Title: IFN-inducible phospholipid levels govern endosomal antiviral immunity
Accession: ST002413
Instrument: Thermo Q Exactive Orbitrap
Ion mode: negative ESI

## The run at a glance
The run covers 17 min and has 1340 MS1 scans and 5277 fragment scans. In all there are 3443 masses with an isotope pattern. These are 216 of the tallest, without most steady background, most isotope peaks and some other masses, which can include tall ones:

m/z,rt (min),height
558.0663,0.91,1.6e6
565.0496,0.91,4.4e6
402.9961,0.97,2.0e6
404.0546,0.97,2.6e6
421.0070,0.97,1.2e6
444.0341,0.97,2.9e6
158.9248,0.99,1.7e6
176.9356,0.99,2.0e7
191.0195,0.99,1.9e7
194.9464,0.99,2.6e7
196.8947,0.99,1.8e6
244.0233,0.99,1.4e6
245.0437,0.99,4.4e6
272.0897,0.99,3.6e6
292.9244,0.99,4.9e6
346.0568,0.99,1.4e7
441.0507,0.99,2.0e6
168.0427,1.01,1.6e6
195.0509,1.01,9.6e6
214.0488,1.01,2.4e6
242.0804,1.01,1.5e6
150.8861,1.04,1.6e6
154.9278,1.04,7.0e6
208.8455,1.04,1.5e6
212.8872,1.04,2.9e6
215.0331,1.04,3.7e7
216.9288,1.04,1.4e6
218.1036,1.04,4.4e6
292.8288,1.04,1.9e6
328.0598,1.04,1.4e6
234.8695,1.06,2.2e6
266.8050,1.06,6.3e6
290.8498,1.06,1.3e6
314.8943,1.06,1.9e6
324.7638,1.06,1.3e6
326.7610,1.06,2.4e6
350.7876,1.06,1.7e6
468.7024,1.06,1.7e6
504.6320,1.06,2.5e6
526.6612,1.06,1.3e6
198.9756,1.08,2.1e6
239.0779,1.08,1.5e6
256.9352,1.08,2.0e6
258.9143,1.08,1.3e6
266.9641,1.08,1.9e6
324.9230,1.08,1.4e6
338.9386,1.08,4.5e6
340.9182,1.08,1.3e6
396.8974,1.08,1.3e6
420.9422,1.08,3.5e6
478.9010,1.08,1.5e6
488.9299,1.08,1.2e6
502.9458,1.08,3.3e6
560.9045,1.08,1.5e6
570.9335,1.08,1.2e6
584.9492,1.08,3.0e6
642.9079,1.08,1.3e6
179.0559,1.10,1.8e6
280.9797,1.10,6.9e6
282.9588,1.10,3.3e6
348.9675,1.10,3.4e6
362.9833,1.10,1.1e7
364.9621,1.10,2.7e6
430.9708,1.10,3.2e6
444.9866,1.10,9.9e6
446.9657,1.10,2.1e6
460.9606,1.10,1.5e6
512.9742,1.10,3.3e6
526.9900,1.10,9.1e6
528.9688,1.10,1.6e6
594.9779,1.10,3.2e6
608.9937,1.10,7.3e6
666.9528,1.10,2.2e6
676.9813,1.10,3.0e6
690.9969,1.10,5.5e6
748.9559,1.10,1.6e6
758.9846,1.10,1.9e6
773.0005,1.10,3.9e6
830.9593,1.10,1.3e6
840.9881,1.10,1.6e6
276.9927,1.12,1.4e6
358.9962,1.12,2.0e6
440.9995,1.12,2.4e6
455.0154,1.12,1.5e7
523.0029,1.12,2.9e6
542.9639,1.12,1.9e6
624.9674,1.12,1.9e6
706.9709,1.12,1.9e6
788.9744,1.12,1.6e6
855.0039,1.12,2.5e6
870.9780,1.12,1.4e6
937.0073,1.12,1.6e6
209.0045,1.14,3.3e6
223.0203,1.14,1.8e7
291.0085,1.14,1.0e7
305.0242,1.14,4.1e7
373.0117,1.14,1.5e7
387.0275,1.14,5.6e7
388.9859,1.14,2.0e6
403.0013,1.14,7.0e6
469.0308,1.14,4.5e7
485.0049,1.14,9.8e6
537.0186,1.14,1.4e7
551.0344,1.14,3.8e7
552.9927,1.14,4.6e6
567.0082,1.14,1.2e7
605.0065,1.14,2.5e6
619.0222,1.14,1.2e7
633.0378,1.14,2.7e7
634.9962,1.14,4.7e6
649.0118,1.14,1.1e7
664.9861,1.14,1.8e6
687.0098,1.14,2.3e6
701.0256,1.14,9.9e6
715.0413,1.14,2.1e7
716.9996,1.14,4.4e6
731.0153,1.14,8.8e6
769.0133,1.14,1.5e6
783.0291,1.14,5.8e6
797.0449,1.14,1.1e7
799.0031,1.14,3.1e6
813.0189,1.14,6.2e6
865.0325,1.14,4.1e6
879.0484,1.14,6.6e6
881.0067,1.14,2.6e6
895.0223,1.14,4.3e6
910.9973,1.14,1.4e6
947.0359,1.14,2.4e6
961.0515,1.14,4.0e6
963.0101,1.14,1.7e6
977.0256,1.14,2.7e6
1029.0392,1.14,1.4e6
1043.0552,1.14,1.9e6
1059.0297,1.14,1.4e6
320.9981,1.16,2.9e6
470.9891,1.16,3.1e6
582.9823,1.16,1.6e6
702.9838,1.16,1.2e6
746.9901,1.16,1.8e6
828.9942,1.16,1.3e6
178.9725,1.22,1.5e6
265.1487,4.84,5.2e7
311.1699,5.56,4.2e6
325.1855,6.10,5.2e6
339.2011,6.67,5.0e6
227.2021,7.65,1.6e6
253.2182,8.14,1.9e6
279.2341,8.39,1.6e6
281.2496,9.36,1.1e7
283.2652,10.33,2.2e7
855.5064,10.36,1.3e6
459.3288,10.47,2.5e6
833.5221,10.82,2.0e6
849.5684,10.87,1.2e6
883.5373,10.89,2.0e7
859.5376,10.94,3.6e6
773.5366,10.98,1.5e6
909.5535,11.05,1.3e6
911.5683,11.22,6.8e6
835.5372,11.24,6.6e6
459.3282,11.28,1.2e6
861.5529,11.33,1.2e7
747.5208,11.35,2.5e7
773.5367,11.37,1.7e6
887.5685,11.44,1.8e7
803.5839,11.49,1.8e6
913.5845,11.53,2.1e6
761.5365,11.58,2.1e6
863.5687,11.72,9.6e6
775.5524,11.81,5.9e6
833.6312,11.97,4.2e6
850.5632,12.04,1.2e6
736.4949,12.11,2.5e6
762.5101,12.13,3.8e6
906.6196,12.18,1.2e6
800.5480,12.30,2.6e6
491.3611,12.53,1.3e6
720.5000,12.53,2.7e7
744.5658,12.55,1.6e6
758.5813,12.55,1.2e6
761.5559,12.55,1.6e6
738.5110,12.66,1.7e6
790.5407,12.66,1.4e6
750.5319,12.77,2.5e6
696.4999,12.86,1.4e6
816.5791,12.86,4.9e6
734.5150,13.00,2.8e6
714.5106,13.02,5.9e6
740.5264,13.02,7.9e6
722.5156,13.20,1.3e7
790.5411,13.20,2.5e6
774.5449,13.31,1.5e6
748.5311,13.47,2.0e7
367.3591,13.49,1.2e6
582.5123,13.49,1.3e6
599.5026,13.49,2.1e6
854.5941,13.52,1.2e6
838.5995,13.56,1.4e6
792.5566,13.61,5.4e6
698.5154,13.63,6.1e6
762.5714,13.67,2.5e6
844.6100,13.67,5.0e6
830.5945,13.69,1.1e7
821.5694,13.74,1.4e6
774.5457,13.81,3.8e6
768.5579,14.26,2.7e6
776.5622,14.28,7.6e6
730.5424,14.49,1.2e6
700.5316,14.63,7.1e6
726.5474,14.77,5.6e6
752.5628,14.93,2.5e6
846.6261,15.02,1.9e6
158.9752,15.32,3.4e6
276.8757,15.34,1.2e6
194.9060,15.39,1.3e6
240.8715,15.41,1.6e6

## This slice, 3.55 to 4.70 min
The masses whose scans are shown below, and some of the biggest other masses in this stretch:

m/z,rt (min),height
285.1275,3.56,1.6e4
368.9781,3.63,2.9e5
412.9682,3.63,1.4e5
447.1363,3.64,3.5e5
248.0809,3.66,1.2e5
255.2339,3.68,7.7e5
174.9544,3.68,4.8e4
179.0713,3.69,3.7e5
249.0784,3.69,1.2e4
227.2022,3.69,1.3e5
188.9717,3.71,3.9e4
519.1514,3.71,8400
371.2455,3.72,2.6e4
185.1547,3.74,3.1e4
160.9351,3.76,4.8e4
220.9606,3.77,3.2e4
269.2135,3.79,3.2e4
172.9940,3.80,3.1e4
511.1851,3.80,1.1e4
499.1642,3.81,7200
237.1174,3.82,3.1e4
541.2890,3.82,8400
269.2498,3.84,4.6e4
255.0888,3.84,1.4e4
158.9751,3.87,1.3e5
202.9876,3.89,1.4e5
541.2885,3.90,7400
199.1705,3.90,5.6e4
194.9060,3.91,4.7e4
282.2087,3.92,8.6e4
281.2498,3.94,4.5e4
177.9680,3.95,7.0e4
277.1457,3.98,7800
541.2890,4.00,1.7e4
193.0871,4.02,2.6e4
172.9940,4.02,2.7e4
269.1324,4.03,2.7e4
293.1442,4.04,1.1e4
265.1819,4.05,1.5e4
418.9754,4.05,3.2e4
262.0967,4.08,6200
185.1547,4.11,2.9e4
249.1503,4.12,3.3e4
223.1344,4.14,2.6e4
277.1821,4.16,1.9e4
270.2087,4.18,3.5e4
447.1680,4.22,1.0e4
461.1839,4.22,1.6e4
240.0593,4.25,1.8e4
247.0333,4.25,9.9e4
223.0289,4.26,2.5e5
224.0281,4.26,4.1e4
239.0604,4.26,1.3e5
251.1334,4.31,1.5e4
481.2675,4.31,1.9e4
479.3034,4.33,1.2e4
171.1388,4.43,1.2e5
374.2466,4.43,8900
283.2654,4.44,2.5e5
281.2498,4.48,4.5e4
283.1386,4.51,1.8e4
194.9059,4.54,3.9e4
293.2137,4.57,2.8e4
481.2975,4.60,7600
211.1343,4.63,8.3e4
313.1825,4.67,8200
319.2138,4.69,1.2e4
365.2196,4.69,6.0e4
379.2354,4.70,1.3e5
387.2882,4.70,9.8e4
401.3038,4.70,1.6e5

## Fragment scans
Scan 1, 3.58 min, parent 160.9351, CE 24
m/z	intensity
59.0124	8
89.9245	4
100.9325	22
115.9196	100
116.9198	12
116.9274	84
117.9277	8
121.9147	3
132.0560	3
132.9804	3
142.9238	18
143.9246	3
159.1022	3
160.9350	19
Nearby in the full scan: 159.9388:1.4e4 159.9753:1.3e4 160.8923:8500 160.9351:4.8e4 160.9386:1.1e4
Reads as inorganic or metal-containing ion. Confidence 0.80.

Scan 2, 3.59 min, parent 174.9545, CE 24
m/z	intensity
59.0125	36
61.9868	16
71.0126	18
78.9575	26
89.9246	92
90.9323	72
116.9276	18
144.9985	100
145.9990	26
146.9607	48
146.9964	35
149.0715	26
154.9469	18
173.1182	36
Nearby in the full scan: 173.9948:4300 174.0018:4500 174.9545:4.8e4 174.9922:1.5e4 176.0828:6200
Reads as inorganic or metal-containing ion. Confidence 0.80.

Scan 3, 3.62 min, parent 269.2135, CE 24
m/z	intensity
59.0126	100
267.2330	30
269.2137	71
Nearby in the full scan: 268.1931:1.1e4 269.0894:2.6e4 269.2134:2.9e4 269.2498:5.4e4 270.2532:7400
Tentative composition C16H29O3-. This scan alone may not settle the call. The spectrum may be mixed.

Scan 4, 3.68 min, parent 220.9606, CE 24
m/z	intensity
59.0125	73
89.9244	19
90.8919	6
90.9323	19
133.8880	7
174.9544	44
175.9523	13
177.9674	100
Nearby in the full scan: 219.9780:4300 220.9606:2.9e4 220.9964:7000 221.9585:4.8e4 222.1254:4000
Reads as inorganic or metal-containing ion. Confidence 0.80.

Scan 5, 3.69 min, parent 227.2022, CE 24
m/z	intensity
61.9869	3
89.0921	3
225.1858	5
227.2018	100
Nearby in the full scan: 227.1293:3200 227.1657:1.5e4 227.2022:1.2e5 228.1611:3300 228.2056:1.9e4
Tentative composition C14H27O2-.

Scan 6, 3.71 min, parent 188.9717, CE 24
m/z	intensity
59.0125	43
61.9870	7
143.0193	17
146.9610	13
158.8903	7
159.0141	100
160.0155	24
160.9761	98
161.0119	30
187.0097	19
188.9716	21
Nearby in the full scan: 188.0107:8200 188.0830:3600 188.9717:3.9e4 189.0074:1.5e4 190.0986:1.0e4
Precursor loses CO to 160.9761, C2H2O to 146.9610.

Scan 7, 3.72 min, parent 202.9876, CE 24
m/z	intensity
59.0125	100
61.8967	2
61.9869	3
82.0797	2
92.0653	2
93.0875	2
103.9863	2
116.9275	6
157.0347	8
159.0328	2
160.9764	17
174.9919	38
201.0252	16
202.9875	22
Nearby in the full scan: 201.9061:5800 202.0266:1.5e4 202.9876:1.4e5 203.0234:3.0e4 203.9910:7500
Precursor loses CO to 174.9919, C2H2O to 160.9764.

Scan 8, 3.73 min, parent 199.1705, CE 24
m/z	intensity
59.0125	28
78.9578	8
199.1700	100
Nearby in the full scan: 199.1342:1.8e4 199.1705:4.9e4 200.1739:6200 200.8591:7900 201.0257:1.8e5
Tentative composition C12H23O2-. This scan alone may not settle the call.

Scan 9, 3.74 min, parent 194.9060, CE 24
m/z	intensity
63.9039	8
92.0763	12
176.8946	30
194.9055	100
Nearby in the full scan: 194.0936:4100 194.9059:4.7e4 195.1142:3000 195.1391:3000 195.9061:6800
Reads as inorganic or metal-containing ion. This scan alone may not settle the call. Confidence 0.78.

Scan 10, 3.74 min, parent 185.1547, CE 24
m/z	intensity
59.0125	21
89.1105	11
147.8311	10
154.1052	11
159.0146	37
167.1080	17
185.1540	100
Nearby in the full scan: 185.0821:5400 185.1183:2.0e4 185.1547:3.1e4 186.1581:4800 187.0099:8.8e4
Tentative composition C11H21O2-. This scan alone may not settle the call.

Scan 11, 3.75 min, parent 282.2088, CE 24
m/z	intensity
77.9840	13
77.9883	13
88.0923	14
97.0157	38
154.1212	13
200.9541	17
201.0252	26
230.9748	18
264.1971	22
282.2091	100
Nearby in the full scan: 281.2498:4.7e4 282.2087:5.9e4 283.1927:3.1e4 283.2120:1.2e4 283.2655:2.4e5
Tentative composition C16H28NO3-. This scan alone may not settle the call.

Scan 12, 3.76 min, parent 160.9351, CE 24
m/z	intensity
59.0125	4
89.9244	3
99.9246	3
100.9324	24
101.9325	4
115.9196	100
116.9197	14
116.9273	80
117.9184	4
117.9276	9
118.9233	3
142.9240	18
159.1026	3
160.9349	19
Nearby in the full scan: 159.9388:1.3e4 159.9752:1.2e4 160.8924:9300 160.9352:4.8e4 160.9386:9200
Reads as inorganic or metal-containing ion. Confidence 0.80.

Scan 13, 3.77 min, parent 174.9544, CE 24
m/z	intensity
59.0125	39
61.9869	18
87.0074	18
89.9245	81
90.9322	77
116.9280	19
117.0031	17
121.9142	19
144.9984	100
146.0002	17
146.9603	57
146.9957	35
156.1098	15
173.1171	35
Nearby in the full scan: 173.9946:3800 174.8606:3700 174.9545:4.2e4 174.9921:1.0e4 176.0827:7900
Reads as inorganic or metal-containing ion. Confidence 0.80.

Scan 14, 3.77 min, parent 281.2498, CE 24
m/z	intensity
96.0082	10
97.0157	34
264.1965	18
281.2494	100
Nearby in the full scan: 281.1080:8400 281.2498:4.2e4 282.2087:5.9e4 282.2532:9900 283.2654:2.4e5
Tentative composition C18H33O2-. This scan alone may not settle the call.

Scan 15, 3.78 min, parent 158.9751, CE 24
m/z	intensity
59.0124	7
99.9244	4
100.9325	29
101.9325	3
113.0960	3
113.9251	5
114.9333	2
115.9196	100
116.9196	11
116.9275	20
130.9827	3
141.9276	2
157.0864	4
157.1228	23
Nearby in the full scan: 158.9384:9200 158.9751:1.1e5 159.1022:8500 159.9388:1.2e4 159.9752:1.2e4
Reads as inorganic or metal-containing ion. Confidence 0.80.

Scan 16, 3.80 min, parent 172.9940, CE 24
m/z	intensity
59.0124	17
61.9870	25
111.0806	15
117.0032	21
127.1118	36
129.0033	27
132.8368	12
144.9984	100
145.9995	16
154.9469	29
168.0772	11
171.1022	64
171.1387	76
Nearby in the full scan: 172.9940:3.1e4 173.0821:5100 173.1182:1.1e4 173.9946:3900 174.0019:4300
Precursor loses CO to 144.9984, CO2 to 129.0033.

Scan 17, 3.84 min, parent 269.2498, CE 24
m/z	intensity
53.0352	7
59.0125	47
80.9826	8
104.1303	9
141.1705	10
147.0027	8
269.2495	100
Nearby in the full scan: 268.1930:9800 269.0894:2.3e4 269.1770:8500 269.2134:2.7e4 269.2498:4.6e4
The ion is C17H33O2-. This scan alone may not settle the call. The spectrum may be mixed.

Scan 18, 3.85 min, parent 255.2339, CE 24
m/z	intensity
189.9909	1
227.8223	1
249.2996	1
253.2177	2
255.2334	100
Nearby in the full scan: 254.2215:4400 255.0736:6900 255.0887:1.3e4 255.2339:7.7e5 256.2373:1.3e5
The ion is C16H31O2-.

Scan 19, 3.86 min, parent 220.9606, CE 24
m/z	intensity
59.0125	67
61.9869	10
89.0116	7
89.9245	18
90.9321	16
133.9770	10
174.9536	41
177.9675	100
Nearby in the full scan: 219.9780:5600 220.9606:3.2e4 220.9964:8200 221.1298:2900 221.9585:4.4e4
Reads as inorganic or metal-containing ion. Confidence 0.80.

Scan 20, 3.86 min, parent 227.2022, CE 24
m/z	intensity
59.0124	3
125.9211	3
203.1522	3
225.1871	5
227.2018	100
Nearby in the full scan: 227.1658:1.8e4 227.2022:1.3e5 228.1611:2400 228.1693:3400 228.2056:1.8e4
Tentative composition C14H27O2-.

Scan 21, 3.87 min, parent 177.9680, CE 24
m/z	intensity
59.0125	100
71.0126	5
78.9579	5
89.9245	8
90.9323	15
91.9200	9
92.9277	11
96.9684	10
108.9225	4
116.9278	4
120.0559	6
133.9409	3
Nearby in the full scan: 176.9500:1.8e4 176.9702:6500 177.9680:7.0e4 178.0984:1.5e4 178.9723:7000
Reads as inorganic or metal-containing ion. Confidence 0.80.

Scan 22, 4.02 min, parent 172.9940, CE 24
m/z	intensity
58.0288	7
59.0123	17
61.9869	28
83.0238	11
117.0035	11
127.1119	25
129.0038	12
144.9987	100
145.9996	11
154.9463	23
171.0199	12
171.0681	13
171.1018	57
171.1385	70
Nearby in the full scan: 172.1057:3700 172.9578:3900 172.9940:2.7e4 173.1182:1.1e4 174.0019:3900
Precursor loses CO to 144.9987, CO2 to 129.0038.

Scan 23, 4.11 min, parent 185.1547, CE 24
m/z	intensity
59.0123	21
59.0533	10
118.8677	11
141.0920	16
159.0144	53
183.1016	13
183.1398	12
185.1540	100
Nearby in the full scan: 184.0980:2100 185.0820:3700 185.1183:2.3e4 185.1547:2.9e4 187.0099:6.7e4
Tentative composition C11H21O2-. This scan alone may not settle the call. The spectrum may be mixed.

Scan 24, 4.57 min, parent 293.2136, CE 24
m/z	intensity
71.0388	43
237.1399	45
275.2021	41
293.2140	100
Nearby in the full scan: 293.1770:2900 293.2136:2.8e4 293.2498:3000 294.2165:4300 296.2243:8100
Tentative composition C18H29O3-.

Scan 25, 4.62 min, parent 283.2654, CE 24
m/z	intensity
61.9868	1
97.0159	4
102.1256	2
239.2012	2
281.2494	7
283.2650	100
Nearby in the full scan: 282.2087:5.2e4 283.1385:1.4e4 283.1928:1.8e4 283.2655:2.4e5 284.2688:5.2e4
The ion is C18H35O2-.

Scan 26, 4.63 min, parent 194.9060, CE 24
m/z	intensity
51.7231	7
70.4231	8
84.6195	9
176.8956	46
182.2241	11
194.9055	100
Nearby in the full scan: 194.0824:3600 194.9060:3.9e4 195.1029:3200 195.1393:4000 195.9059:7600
Reads as inorganic or metal-containing ion. This scan alone may not settle the call. Confidence 0.78.

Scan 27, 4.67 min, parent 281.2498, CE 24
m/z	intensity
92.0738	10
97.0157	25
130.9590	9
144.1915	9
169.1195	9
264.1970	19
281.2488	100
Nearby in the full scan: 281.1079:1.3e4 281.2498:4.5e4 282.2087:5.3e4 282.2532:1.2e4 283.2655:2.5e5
Tentative composition C18H33O2-.

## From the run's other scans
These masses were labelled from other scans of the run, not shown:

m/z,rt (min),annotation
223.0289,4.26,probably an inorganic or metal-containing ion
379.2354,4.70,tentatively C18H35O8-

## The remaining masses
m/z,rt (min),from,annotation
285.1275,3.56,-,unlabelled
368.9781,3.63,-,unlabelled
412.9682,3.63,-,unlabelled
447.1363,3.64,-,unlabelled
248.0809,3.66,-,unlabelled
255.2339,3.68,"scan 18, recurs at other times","probably C16H31O2- (perhaps background, or a peak's tail)"
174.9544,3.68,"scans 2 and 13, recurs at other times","probably an inorganic or metal-containing ion (perhaps background, or a peak's tail)"
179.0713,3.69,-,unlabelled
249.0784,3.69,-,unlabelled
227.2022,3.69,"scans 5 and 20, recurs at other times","tentatively C14H27O2- (perhaps background, or a peak's tail)"
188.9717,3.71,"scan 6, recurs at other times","unlabelled (perhaps background, or a peak's tail)"
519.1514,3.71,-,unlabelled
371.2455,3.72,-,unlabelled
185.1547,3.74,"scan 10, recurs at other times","tentatively C11H21O2- (perhaps background, or a peak's tail)"
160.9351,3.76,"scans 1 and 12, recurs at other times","probably an inorganic or metal-containing ion (perhaps background, or a peak's tail)"
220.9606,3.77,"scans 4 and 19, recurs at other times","probably an inorganic or metal-containing ion (perhaps background, or a peak's tail)"
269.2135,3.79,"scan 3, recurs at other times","tentatively C16H29O3- (the spectrum may be mixed) (perhaps background, or a peak's tail)"
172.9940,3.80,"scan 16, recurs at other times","unlabelled (perhaps background, or a peak's tail)"
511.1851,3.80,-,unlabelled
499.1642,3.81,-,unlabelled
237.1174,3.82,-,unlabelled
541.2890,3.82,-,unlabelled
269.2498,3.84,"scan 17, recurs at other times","probably C17H33O2- (the spectrum may be mixed) (perhaps background, or a peak's tail)"
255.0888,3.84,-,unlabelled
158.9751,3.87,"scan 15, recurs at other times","probably an inorganic or metal-containing ion (perhaps background, or a peak's tail)"
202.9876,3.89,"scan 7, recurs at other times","unlabelled (perhaps background, or a peak's tail)"
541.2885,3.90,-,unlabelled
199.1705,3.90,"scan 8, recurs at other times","tentatively C12H23O2- (perhaps background, or a peak's tail)"
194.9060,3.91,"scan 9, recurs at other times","probably an inorganic or metal-containing ion (perhaps background, or a peak's tail)"
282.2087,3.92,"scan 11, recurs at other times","tentatively C16H28NO3- (perhaps background, or a peak's tail)"
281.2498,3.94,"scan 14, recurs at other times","tentatively C18H33O2- (perhaps background, or a peak's tail)"
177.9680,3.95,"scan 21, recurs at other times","probably an inorganic or metal-containing ion (perhaps background, or a peak's tail)"
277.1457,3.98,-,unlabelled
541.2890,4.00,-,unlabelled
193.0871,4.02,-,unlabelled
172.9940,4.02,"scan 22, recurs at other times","unlabelled (perhaps background, or a peak's tail)"
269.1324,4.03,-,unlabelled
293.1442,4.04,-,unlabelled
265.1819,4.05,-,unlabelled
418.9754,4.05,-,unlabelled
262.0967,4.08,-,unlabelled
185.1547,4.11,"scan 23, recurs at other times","tentatively C11H21O2- (the spectrum may be mixed) (perhaps background, or a peak's tail)"
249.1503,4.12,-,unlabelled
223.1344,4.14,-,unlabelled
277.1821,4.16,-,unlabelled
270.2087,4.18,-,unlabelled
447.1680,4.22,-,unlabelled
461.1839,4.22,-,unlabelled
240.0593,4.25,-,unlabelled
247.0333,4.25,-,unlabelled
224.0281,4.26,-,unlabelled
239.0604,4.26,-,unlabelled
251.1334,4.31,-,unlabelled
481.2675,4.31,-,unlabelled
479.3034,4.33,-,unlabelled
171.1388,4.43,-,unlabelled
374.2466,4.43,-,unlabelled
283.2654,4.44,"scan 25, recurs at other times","probably C18H35O2- (perhaps background, or a peak's tail)"
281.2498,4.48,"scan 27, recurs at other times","tentatively C18H33O2- (perhaps background, or a peak's tail)"
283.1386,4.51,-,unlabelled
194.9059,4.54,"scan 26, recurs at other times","probably an inorganic or metal-containing ion (perhaps background, or a peak's tail)"
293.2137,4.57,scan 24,tentatively C18H29O3-
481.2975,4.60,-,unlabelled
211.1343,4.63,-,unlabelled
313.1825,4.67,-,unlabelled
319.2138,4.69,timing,probably [M-H]- of the molecule that gives 379.2354 (tentatively C16H32O6)
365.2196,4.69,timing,probably [M+HCOO]- of the molecule that gives 379.2354 (tentatively C16H32O6)
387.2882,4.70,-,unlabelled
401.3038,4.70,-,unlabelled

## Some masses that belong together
- At 4.70 min, 3 masses probably come from one molecule, C16H32O6: 379.2354 [M+CH3COO]-, 319.2138 [M-H]- and 365.2196 [M+HCOO]-.